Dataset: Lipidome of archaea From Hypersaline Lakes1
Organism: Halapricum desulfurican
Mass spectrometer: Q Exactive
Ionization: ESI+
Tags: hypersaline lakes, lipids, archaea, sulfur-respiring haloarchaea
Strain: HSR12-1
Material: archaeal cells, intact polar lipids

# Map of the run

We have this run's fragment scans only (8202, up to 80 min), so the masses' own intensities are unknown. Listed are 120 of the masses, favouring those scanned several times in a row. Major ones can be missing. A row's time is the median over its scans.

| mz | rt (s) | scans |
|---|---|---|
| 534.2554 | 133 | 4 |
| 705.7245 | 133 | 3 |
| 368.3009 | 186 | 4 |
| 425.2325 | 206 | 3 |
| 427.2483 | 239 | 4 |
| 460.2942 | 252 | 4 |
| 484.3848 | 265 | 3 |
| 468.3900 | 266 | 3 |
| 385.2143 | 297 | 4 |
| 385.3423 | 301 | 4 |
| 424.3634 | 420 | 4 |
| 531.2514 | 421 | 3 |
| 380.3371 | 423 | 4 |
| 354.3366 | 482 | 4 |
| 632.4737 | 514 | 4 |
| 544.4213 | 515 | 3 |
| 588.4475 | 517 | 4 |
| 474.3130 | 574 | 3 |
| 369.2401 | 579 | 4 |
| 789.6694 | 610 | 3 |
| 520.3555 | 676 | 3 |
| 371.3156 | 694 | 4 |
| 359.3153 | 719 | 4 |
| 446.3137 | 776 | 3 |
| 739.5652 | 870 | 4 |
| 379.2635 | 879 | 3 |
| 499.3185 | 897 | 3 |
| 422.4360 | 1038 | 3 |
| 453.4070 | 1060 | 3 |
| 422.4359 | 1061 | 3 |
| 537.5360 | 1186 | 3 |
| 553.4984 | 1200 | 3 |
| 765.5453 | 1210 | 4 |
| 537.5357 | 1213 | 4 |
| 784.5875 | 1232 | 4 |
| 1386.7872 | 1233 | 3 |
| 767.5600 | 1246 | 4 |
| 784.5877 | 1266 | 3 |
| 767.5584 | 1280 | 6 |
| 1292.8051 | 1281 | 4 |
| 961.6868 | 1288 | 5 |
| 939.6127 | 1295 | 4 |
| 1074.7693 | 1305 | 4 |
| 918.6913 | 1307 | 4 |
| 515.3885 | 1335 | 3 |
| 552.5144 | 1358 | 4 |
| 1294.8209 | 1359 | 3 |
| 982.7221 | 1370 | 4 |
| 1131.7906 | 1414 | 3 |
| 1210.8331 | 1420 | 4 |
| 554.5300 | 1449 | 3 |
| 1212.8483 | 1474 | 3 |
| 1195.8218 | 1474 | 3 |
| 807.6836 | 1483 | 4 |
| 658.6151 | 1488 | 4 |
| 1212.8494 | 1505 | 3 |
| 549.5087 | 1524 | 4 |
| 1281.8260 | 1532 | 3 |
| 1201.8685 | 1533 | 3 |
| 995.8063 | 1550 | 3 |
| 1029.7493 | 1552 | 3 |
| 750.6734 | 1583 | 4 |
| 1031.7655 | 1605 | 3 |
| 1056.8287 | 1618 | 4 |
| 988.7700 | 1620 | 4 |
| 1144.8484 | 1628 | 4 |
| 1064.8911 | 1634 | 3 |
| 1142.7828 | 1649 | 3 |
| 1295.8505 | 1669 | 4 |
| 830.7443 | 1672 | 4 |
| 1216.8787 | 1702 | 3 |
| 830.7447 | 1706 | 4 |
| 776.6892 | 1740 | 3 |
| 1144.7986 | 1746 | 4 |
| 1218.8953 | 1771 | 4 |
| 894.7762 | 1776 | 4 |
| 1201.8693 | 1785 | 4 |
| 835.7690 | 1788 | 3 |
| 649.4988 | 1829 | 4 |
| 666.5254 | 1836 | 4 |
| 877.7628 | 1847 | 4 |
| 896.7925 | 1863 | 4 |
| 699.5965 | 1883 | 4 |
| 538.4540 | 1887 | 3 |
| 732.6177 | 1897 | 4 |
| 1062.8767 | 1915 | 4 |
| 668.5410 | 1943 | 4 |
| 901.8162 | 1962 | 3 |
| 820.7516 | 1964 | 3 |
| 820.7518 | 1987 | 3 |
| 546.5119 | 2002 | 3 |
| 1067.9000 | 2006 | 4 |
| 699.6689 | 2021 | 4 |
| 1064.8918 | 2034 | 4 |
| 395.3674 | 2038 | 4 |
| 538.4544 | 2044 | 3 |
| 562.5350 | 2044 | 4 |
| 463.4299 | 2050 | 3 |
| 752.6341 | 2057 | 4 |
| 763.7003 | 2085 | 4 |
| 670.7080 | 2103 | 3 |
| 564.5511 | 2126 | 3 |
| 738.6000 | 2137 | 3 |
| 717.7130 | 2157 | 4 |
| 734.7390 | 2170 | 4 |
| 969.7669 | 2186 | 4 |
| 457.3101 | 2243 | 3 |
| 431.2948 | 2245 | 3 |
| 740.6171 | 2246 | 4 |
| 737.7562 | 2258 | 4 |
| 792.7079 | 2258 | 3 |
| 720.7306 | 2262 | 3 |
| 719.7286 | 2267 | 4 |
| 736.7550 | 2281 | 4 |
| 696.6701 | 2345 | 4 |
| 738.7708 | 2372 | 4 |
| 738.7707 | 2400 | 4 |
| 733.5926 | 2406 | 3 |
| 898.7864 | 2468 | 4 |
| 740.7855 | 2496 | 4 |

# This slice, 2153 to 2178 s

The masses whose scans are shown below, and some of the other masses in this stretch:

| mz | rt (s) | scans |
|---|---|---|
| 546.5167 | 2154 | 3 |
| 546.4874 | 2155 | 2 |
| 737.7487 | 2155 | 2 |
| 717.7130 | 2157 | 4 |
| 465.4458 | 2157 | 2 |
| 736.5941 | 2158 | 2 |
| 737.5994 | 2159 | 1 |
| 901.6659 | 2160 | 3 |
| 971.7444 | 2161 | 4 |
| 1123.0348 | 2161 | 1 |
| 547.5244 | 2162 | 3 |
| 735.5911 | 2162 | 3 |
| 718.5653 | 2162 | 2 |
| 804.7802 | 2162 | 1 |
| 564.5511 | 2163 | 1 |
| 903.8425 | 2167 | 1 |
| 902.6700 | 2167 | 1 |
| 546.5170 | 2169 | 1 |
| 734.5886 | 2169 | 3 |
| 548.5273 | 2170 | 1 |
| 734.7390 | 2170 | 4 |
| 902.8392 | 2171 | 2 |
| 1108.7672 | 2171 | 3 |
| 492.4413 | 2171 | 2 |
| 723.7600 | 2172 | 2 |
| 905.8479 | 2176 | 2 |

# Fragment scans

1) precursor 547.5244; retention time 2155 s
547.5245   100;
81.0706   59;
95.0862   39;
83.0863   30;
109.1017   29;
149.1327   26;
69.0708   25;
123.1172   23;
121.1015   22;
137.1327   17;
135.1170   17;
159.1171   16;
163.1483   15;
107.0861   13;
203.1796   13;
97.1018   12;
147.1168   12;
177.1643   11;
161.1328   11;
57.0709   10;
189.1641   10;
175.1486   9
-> Tentative composition C40H67+. Another ion of the same compound would help confirm this.
Peak assignments: 547.5245 = C40H67+ (precursor); 203.1796 = C15H23+; 189.1641 = C14H21+; 177.1643 = C13H21+; 175.1486 = C13H19+; 163.1483 = C12H19+; 161.1328 = C12H17+; 159.1171 = C12H15+; 149.1327 = C11H17+; 147.1168 = C11H15+; 137.1327 = C10H17+; 135.1170 = C10H15+; 123.1172 = C9H15+; 121.1015 = C9H13+; 109.1017 = C8H13+; 107.0861 = C8H11+; 97.1018 = C7H13+; 95.0862 = C7H11+; 83.0863 = C6H11+; 81.0706 = C6H9+; 69.0708 = C5H9+; 57.0709 = C4H9+

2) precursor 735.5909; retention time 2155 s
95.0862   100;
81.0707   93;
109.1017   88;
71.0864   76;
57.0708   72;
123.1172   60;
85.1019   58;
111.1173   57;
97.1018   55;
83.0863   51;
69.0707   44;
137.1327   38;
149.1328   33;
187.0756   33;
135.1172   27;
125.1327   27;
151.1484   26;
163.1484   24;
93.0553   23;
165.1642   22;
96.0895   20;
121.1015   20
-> Likely formula C51H72O2 ([M+NH4]+, ion C51H76NO2+). Likely class: Prenol lipids. The selected precursor is its M+1 isotope peak.

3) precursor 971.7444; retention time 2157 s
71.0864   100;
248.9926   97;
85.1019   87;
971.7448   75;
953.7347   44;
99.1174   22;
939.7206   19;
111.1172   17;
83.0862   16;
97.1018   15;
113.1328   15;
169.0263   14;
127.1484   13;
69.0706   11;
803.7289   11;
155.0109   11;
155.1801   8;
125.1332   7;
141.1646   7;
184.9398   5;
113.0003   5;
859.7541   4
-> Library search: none. No confident formula. Mass differences fit CH4O to 939.7206. Fragments with one fitting formula: 155.1801 C11H23+, 141.1646 C10H21+, 127.1484 C9H19+, 125.1332 C9H17+, 113.1328 C8H17+, 111.1172 C8H15+, 99.1174 C7H15+, 97.1018 C7H13+, 85.1019 C6H13+, 83.0862 C6H11+, 71.0864 C5H11+, 69.0706 C5H9+.

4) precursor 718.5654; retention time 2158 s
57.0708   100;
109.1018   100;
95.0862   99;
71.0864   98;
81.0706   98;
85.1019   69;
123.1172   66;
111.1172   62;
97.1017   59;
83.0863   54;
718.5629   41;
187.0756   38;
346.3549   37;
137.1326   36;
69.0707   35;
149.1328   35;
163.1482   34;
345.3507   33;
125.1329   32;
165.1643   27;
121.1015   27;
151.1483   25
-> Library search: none. No confident formula. Fragments with one fitting formula: 165.1643 C12H21+, 149.1328 C11H17+, 125.1329 C9H17+, 123.1172 C9H15+, 121.1015 C9H13+, 111.1172 C8H15+, 109.1018 C8H13+, 97.1017 C7H13+, 95.0862 C7H11+, 85.1019 C6H13+, 83.0863 C6H11+, 81.0706 C6H9+.

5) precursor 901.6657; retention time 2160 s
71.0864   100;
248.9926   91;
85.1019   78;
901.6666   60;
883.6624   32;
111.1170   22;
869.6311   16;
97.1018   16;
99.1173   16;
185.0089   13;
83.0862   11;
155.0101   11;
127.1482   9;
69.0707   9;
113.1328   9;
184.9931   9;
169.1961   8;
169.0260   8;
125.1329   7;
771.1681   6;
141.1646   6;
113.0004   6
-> Tentatively PGP-Me, COP(=O)(O)OCC(O)COP(=O)(O)OCC(COCCC(C)CCCC(C)CCCC(C)CCCC(C)C)OCCC(C)CCCC(C)CCCC(C)CCCC(C)C or a related isomer (C47H98O11P2, [M+H]+).
Peak assignments: 901.6666 = C47H99O11P2+ (precursor); 248.9926 = C4H11O8P2+; 185.0089 = C7H5O6+; 169.1961 = C12H25+; 169.0260 = C4H10O5P+; 141.1646 = C10H21+; 127.1482 = C9H19+; 125.1329 = C9H17+; 113.1328 = C8H17+; 113.0004 = CH6O4P+; 111.1170 = C8H15+; 99.1173 = C7H15+; 97.1018 = C7H13+; 85.1019 = C6H13+; 83.0862 = C6H11+; 71.0864 = C5H11+; 69.0707 = C5H9+

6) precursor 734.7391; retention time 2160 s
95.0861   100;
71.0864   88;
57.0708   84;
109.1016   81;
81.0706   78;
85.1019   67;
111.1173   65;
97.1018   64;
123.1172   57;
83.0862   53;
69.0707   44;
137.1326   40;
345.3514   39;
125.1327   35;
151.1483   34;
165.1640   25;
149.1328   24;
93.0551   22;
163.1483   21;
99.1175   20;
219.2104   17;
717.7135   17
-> Tentative composition C48H96NO3+.
Peak assignments: 717.7135 = C48H93O3+; 165.1640 = C12H21+; 163.1483 = C12H19+; 151.1483 = C11H19+; 149.1328 = C11H17+; 137.1326 = C10H17+; 125.1327 = C9H17+; 123.1172 = C9H15+; 111.1173 = C8H15+; 109.1016 = C8H13+; 99.1175 = C7H15+; 97.1018 = C7H13+; 95.0861 = C7H11+; 93.0551 = C3H9O3+; 85.1019 = C6H13+; 83.0862 = C6H11+; 81.0706 = C6H9+; 71.0864 = C5H11+; 69.0707 = C5H9+; 57.0708 = C4H9+

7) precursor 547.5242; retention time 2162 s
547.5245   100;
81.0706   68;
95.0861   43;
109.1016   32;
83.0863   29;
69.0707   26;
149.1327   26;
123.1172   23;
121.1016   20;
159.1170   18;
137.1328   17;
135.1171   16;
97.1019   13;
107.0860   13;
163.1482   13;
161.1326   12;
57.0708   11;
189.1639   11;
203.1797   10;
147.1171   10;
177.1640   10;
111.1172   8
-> Tentative composition C40H67+. Another ion of the same compound would help confirm this.
Peak assignments: 547.5245 = C40H67+ (precursor); 203.1797 = C15H23+; 189.1639 = C14H21+; 177.1640 = C13H21+; 163.1482 = C12H19+; 161.1326 = C12H17+; 159.1170 = C12H15+; 149.1327 = C11H17+; 147.1171 = C11H15+; 137.1328 = C10H17+; 135.1171 = C10H15+; 123.1172 = C9H15+; 121.1016 = C9H13+; 111.1172 = C8H15+; 109.1016 = C8H13+; 107.0860 = C8H11+; 97.1019 = C7H13+; 95.0861 = C7H11+; 83.0863 = C6H11+; 81.0706 = C6H9+; 69.0707 = C5H9+; 57.0708 = C4H9+

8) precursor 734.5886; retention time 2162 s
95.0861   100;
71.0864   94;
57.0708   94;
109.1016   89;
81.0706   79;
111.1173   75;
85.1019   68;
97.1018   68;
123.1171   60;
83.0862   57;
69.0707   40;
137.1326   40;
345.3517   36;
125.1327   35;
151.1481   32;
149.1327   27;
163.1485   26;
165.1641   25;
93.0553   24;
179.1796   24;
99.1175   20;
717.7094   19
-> Likely formula C51H72O2 ([M+NH4]+, ion C51H76NO2+). Likely class: Prenol lipids.
Peak assignments: 179.1796 = C13H23+; 165.1641 = C12H21+; 163.1485 = C12H19+; 151.1481 = C11H19+; 149.1327 = C11H17+; 137.1326 = C10H17+; 125.1327 = C9H17+; 123.1171 = C9H15+; 111.1173 = C8H15+; 109.1016 = C8H13+; 99.1175 = C7H15+; 97.1018 = C7H13+; 95.0861 = C7H11+; 85.1019 = C6H13+; 83.0862 = C6H11+; 81.0706 = C6H9+; 71.0864 = C5H11+; 69.0707 = C5H9+; 57.0708 = C4H9+
Candidates for C51H72O2 [M+NH4]+, with the chance of each: MK-8, CC(C)=CCCC(C)=CCCC(C)=CCCC(C)=CCCC(C)=CCCC(C)=CCCC(C)=CCCC(C)=CCC1=C(C)C(=O)c2ccccc2C1=O, p=0.28; CC(C)=CCCC(C)=CCCC(C)=CCCC(C)=CCCC(C)=CCCC(C)=CCCC(C)=CCCC(C)=CCC1=CC(=O)c2c(C)cccc2C1=O, p=0.07; CCC(C)=CCCC(C)=CCCC(C)=CCCC(C)=CCCC(C)=CCCC(C)=CCCC(C)=CCCC(C)=CCC1=CC(=O)c2ccccc2C1=O, p=0.05; none of these, p=0.60

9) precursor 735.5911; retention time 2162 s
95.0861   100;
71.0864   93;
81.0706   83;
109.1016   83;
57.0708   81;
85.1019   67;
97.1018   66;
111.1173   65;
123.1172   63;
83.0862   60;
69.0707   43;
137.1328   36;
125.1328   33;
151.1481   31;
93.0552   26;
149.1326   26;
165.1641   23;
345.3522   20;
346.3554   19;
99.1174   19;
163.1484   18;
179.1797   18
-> Likely formula C51H72O2 ([M+NH4]+, ion C51H76NO2+). Likely class: Prenol lipids. The selected precursor is its M+1 isotope peak.

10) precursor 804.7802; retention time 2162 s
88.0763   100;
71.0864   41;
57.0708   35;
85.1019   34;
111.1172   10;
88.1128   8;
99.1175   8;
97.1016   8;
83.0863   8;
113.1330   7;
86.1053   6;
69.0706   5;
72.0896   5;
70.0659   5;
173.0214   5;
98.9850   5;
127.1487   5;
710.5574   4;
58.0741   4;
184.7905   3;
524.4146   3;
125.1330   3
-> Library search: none. No confident formula. Fragments with one fitting formula: 113.1330 C8H17+, 111.1172 C8H15+, 99.1175 C7H15+, 97.1016 C7H13+, 88.1128 C5H14N+, 88.0763 C4H10NO+, 85.1019 C6H13+, 83.0863 C6H11+, 69.0706 C5H9+.

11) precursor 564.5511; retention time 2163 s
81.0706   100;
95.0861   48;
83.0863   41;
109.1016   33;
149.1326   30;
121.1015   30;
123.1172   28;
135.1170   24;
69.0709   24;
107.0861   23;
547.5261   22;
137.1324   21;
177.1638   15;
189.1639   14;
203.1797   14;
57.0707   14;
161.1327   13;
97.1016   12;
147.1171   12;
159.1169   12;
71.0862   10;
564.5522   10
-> Tentative composition C40H70N+.
Peak assignments: 564.5522 = C40H70N+ (precursor); 547.5261 = C40H67+; 203.1797 = C15H23+; 189.1639 = C14H21+; 177.1638 = C13H21+; 161.1327 = C12H17+; 159.1169 = C12H15+; 149.1326 = C11H17+; 147.1171 = C11H15+; 137.1324 = C10H17+; 135.1170 = C10H15+; 123.1172 = C9H15+; 121.1015 = C9H13+; 109.1016 = C8H13+; 107.0861 = C8H11+; 97.1016 = C7H13+; 95.0861 = C7H11+; 83.0863 = C6H11+; 81.0706 = C6H9+; 71.0862 = C5H11+; 69.0709 = C5H9+; 57.0707 = C4H9+

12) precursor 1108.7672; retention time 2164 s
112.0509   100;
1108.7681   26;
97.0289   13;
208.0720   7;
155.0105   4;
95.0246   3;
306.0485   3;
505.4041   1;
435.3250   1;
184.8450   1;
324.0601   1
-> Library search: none. No confident formula. Fragments with one fitting formula: 112.0509 C4H6N3O+, 97.0289 C5H5O2+.

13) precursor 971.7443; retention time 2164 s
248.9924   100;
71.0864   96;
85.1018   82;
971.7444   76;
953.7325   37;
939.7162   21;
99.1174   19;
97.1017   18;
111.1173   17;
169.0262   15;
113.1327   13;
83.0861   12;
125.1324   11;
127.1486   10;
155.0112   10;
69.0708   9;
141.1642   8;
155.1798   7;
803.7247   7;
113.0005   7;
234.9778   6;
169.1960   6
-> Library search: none. No confident formula. Fragments with one fitting formula: 169.1960 C12H25+, 155.1798 C11H23+, 141.1642 C10H21+, 127.1486 C9H19+, 113.1327 C8H17+, 111.1173 C8H15+, 99.1174 C7H15+, 97.1017 C7H13+, 85.1018 C6H13+, 83.0861 C6H11+, 71.0864 C5H11+.

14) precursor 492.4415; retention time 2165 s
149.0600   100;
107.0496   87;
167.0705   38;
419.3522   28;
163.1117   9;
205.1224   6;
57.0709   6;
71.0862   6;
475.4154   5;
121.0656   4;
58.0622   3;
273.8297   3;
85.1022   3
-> Tentatively octadecyl 3-(3-tert-butyl-4-hydroxyphenyl)propanoate, CCCCCCCCCCCCCCCCCCOC(=O)CCc1ccc(O)c(C(C)(C)C)c1 or a related isomer (C31H54O3, [M+NH4]+). Likely class: Fatty Acyls.
Peak assignments: 475.4154 = C31H55O3+; 205.1224 = C13H17O2+; 167.0705 = C9H11O3+; 163.1117 = C11H15O+; 149.0600 = C9H9O2+; 121.0656 = C8H9O+; 107.0496 = C7H7O+; 71.0862 = C5H11+; 57.0709 = C4H9+
Candidates for C31H54O3 [M+NH4]+, with the chance of each: octadecyl 3-(3-tert-butyl-4-hydroxyphenyl)propanoate, CCCCCCCCCCCCCCCCCCOC(=O)CCc1ccc(O)c(C(C)(C)C)c1, p=0.41; tetradecyl 3-(3,5-ditert-butyl-4-hydroxyphenyl)propanoate, CCCCCCCCCCCCCCOC(=O)CCc1cc(C(C)(C)C)c(O)c(C(C)(C)C)c1, p=0.04; none of these, p=0.55

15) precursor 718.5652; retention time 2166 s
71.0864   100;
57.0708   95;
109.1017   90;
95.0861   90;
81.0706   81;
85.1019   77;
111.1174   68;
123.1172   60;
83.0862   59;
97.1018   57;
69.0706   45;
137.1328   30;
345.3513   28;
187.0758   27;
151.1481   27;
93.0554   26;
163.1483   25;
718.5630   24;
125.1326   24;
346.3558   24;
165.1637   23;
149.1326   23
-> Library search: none. No confident formula. Fragments with one fitting formula: 137.1328 C10H17+, 125.1326 C9H17+, 123.1172 C9H15+, 111.1174 C8H15+, 109.1017 C8H13+, 97.1018 C7H13+, 95.0861 C7H11+, 93.0554 C3H9O3+, 85.1019 C6H13+, 83.0862 C6H11+, 81.0706 C6H9+, 69.0706 C5H9+.

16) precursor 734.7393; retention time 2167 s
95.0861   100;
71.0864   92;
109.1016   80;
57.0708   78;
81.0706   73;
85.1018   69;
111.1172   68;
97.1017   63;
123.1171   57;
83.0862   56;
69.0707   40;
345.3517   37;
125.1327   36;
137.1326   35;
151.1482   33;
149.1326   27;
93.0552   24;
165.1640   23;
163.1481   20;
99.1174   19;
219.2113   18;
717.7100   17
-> Tentative composition C48H96NO3+.
Peak assignments: 219.2113 = C16H27+; 165.1640 = C12H21+; 163.1481 = C12H19+; 151.1482 = C11H19+; 149.1326 = C11H17+; 137.1326 = C10H17+; 125.1327 = C9H17+; 123.1171 = C9H15+; 111.1172 = C8H15+; 109.1016 = C8H13+; 99.1174 = C7H15+; 97.1017 = C7H13+; 95.0861 = C7H11+; 93.0552 = C3H9O3+; 85.1018 = C6H13+; 83.0862 = C6H11+; 81.0706 = C6H9+; 71.0864 = C5H11+; 69.0707 = C5H9+; 57.0708 = C4H9+

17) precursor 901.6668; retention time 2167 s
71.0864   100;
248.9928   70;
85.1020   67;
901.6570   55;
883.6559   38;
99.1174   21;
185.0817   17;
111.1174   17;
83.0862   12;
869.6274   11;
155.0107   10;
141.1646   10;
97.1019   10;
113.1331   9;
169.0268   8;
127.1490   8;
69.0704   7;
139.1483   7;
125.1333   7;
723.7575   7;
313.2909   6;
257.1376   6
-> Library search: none. No confident formula. Fragments with one fitting formula: 141.1646 C10H21+, 139.1483 C10H19+, 127.1490 C9H19+, 125.1333 C9H17+, 113.1331 C8H17+, 111.1174 C8H15+, 99.1174 C7H15+, 97.1019 C7H13+, 85.1020 C6H13+, 83.0862 C6H11+, 69.0704 C5H9+.

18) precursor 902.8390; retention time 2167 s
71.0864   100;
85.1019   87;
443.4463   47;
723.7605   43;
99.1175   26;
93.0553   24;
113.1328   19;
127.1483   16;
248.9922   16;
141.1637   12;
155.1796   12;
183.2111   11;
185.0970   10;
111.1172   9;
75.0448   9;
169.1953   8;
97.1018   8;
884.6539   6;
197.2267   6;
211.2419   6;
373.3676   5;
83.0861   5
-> Tentative composition C54H112NO8+.
Peak assignments: 723.7605 = C48H99O3+; 197.2267 = C14H29+; 185.0970 = C13H13O+; 183.2111 = C13H27+; 169.1953 = C12H25+; 155.1796 = C11H23+; 141.1637 = C10H21+; 127.1483 = C9H19+; 113.1328 = C8H17+; 111.1172 = C8H15+; 99.1175 = C7H15+; 97.1018 = C7H13+; 93.0553 = C3H9O3+; 85.1019 = C6H13+; 83.0861 = C6H11+; 75.0448 = C3H7O2+; 71.0864 = C5H11+
Candidates for C54H108O8 [M+NH4]+, with the chance of each: CC(C)CCCC(C)CCCC(C)CCCC(C)CCCC(C)CCOCC(COC1OC(CO)C(O)C(O)C1O)OCCC(C)CCCC(C)CCCC(C)CCCC(C)C (in silico), p=0.07; CC(C)CCCC(C)CCCC(C)CCCC(C)CCCC(C)CCOC(COCCC(C)CCCC(C)CCCC(C)CCCC(C)C)COC1OC(CO)C(O)C(O)C1O (in silico), p=0.05; none of these, p=0.88

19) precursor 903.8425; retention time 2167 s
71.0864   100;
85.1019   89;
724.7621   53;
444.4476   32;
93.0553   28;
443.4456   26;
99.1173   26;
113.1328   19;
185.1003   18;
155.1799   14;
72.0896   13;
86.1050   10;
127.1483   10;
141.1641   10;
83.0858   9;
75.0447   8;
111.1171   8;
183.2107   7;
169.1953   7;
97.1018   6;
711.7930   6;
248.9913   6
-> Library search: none. No confident formula. Fragments with one fitting formula: 155.1799 C11H23+, 141.1641 C10H21+, 127.1483 C9H19+, 113.1328 C8H17+, 111.1171 C8H15+, 99.1173 C7H15+, 97.1018 C7H13+, 93.0553 C3H9O3+, 85.1019 C6H13+, 83.0858 C6H11+, 75.0447 C3H7O2+.

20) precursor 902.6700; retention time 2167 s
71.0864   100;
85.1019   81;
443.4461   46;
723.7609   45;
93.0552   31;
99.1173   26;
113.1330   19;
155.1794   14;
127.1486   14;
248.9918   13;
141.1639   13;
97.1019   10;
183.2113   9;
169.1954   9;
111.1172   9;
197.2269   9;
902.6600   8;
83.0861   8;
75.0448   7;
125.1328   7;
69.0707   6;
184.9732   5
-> Likely formula C47H98O11P2 ([M+H]+, ion C47H99O11P2+). The selected precursor is its M+1 isotope peak.

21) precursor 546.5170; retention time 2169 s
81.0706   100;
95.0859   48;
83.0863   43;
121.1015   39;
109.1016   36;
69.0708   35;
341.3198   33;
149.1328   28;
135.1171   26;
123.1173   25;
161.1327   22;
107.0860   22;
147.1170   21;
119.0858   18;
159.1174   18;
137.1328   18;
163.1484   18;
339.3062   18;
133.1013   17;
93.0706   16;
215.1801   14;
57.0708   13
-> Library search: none. No confident formula. Fragments with one fitting formula: 163.1484 C12H19+, 159.1174 C12H15+, 149.1328 C11H17+, 137.1328 C10H17+, 135.1171 C10H15+, 123.1173 C9H15+, 121.1015 C9H13+, 119.0858 C9H11+, 109.1016 C8H13+, 107.0860 C8H11+, 95.0859 C7H11+, 93.0706 C7H9+, 83.0863 C6H11+, 81.0706 C6H9+.

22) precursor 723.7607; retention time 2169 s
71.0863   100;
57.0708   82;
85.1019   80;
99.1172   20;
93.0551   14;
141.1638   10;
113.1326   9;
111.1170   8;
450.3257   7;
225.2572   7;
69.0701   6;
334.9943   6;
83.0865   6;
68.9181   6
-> Likely formula C48H98O3 ([M+H]+, ion C48H99O3+).
Peak assignments: 141.1638 = C10H21+; 113.1326 = C8H17+; 111.1170 = C8H15+; 99.1172 = C7H15+; 93.0551 = C3H9O3+; 85.1019 = C6H13+; 83.0865 = C6H11+; 71.0863 = C5H11+; 69.0701 = C5H9+; 57.0708 = C4H9+
Candidates for C48H98O3 [M+H]+, with the chance of each: CC(C)CCCC(C)CCCC(C)CCCC(C)CCCC(C)CCOC(CO)COCCC(C)CCCC(C)CCCC(C)CCCC(C)C, p=0.08; CC(C)CCCC(C)CCCC(C)CCCC(C)CCCC(C)CCOCC(CO)OCCC(C)CCCC(C)CCCC(C)CCCC(C)C (in silico), p=0.03; none of these, p=0.89

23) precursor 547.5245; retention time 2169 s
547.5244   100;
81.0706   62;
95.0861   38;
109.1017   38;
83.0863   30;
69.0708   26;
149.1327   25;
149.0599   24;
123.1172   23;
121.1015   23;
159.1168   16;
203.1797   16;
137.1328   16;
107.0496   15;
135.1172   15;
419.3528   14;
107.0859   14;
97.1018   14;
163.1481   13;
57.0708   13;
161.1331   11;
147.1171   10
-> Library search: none. Formula candidates: C40H67+, score 0.65. If C40H67+: peaks explained: 203.1797 C15H23+, 163.1481 C12H19+, 161.1331 C12H17+, 159.1168 C12H15+, 149.1327 C11H17+, 147.1171 C11H15+, 137.1328 C10H17+, 135.1172 C10H15+, 123.1172 C9H15+, 121.1015 C9H13+, 109.1017 C8H13+, 107.0859 C8H11+, 97.1018 C7H13+, 95.0861 C7H11+, 83.0863 C6H11+, 81.0706 C6H9+, 69.0708 C5H9+, 57.0708 C4H9+.

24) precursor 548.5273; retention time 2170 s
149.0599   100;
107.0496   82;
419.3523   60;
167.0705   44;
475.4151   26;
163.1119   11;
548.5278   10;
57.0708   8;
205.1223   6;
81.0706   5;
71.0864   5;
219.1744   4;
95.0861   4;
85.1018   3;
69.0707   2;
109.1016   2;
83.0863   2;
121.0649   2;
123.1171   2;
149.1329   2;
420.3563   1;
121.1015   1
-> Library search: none. No confident formula. Fragments with one fitting formula: 107.0496 C7H7O+, 81.0706 C6H9+.

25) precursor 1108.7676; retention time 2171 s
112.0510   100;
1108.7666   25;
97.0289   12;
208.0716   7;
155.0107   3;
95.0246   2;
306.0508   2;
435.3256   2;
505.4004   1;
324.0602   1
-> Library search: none. No confident formula. Fragments with one fitting formula: 112.0510 C4H6N3O+, 97.0289 C5H5O2+.

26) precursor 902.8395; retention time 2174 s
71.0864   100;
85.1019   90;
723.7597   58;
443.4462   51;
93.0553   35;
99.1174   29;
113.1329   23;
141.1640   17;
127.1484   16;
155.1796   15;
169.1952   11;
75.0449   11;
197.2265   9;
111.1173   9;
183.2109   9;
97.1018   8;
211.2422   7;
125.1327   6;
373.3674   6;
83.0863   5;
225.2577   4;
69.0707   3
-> Tentative composition C54H112NO8+.
Peak assignments: 211.2422 = C15H31+; 197.2265 = C14H29+; 183.2109 = C13H27+; 169.1952 = C12H25+; 155.1796 = C11H23+; 141.1640 = C10H21+; 127.1484 = C9H19+; 125.1327 = C9H17+; 113.1329 = C8H17+; 111.1173 = C8H15+; 99.1174 = C7H15+; 97.1018 = C7H13+; 93.0553 = C3H9O3+; 85.1019 = C6H13+; 83.0863 = C6H11+; 75.0449 = C3H7O2+; 71.0864 = C5H11+
Candidates for C54H108O8 [M+NH4]+, with the chance of each: CC(C)CCCC(C)CCCC(C)CCCC(C)CCCC(C)CCOCC(COC1OC(CO)C(O)C(O)C1O)OCCC(C)CCCC(C)CCCC(C)CCCC(C)C (in silico), p=0.07; CC(C)CCCC(C)CCCC(C)CCCC(C)CCCC(C)CCOC(COCCC(C)CCCC(C)CCCC(C)CCCC(C)C)COC1OC(CO)C(O)C(O)C1O (in silico), p=0.05; none of these, p=0.88

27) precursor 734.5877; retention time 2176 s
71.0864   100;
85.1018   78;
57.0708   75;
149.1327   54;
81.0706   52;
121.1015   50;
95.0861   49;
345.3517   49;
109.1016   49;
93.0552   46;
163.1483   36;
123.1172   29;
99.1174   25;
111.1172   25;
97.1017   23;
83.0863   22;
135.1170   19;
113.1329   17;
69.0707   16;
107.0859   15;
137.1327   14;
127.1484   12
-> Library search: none. No confident formula. Fragments with one fitting formula: 149.1327 C11H17+, 137.1327 C10H17+, 135.1170 C10H15+, 127.1484 C9H19+, 123.1172 C9H15+, 121.1015 C9H13+, 113.1329 C8H17+, 111.1172 C8H15+, 109.1016 C8H13+, 107.0859 C8H11+, 99.1174 C7H15+, 97.1017 C7H13+, 95.0861 C7H11+, 93.0552 C3H9O3+, 85.1018 C6H13+, 83.0863 C6H11+, 81.0706 C6H9+, 71.0864 C5H11+, 69.0707 C5H9+.

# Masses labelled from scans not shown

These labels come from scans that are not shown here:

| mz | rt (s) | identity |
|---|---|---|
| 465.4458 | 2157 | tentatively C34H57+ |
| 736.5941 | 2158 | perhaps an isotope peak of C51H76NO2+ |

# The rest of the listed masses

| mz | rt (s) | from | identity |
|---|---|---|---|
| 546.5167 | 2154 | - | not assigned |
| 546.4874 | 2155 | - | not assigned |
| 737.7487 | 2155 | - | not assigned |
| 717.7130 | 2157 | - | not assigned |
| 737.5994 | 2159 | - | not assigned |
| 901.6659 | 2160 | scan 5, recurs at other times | tentatively PGP-Me or an isomer, C47H98O11P2 [M+H]+ (perhaps background, or a peak's tail) |
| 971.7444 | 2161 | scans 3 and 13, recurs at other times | not assigned (perhaps background, or a peak's tail) |
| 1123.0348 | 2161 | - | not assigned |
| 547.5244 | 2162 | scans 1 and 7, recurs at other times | tentatively C40H67+ (perhaps background, or a peak's tail) |
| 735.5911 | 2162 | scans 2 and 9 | perhaps an isotope peak of C51H76NO2+ |
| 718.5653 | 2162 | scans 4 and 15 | not assigned |
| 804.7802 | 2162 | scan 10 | not assigned |
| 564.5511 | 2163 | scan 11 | tentatively C40H70N+ |
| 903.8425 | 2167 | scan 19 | not assigned |
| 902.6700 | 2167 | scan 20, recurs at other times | perhaps an isotope peak of C47H99O11P2+ (perhaps background, or a peak's tail) |
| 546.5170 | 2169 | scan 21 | not assigned |
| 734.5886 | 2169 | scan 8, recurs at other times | probably C51H72O2 [M+NH4]+ (perhaps background, or a peak's tail) |
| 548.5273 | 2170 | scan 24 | not assigned |
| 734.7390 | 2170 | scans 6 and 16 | tentatively C48H96NO3+ |
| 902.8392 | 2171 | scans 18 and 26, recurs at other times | tentatively C54H112NO8+ (perhaps background, or a peak's tail) |
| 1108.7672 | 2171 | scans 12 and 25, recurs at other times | not assigned (perhaps background, or a peak's tail) |
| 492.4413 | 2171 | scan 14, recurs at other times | tentatively octadecyl 3-(3-tert-butyl-4-hydroxyphenyl)propanoate or an isomer, C31H54O3 [M+NH4]+, usually a lab contaminant (perhaps background, or a peak's tail) |
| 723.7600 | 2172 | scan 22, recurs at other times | probably C48H98O3 [M+H]+ (perhaps background, or a peak's tail) |
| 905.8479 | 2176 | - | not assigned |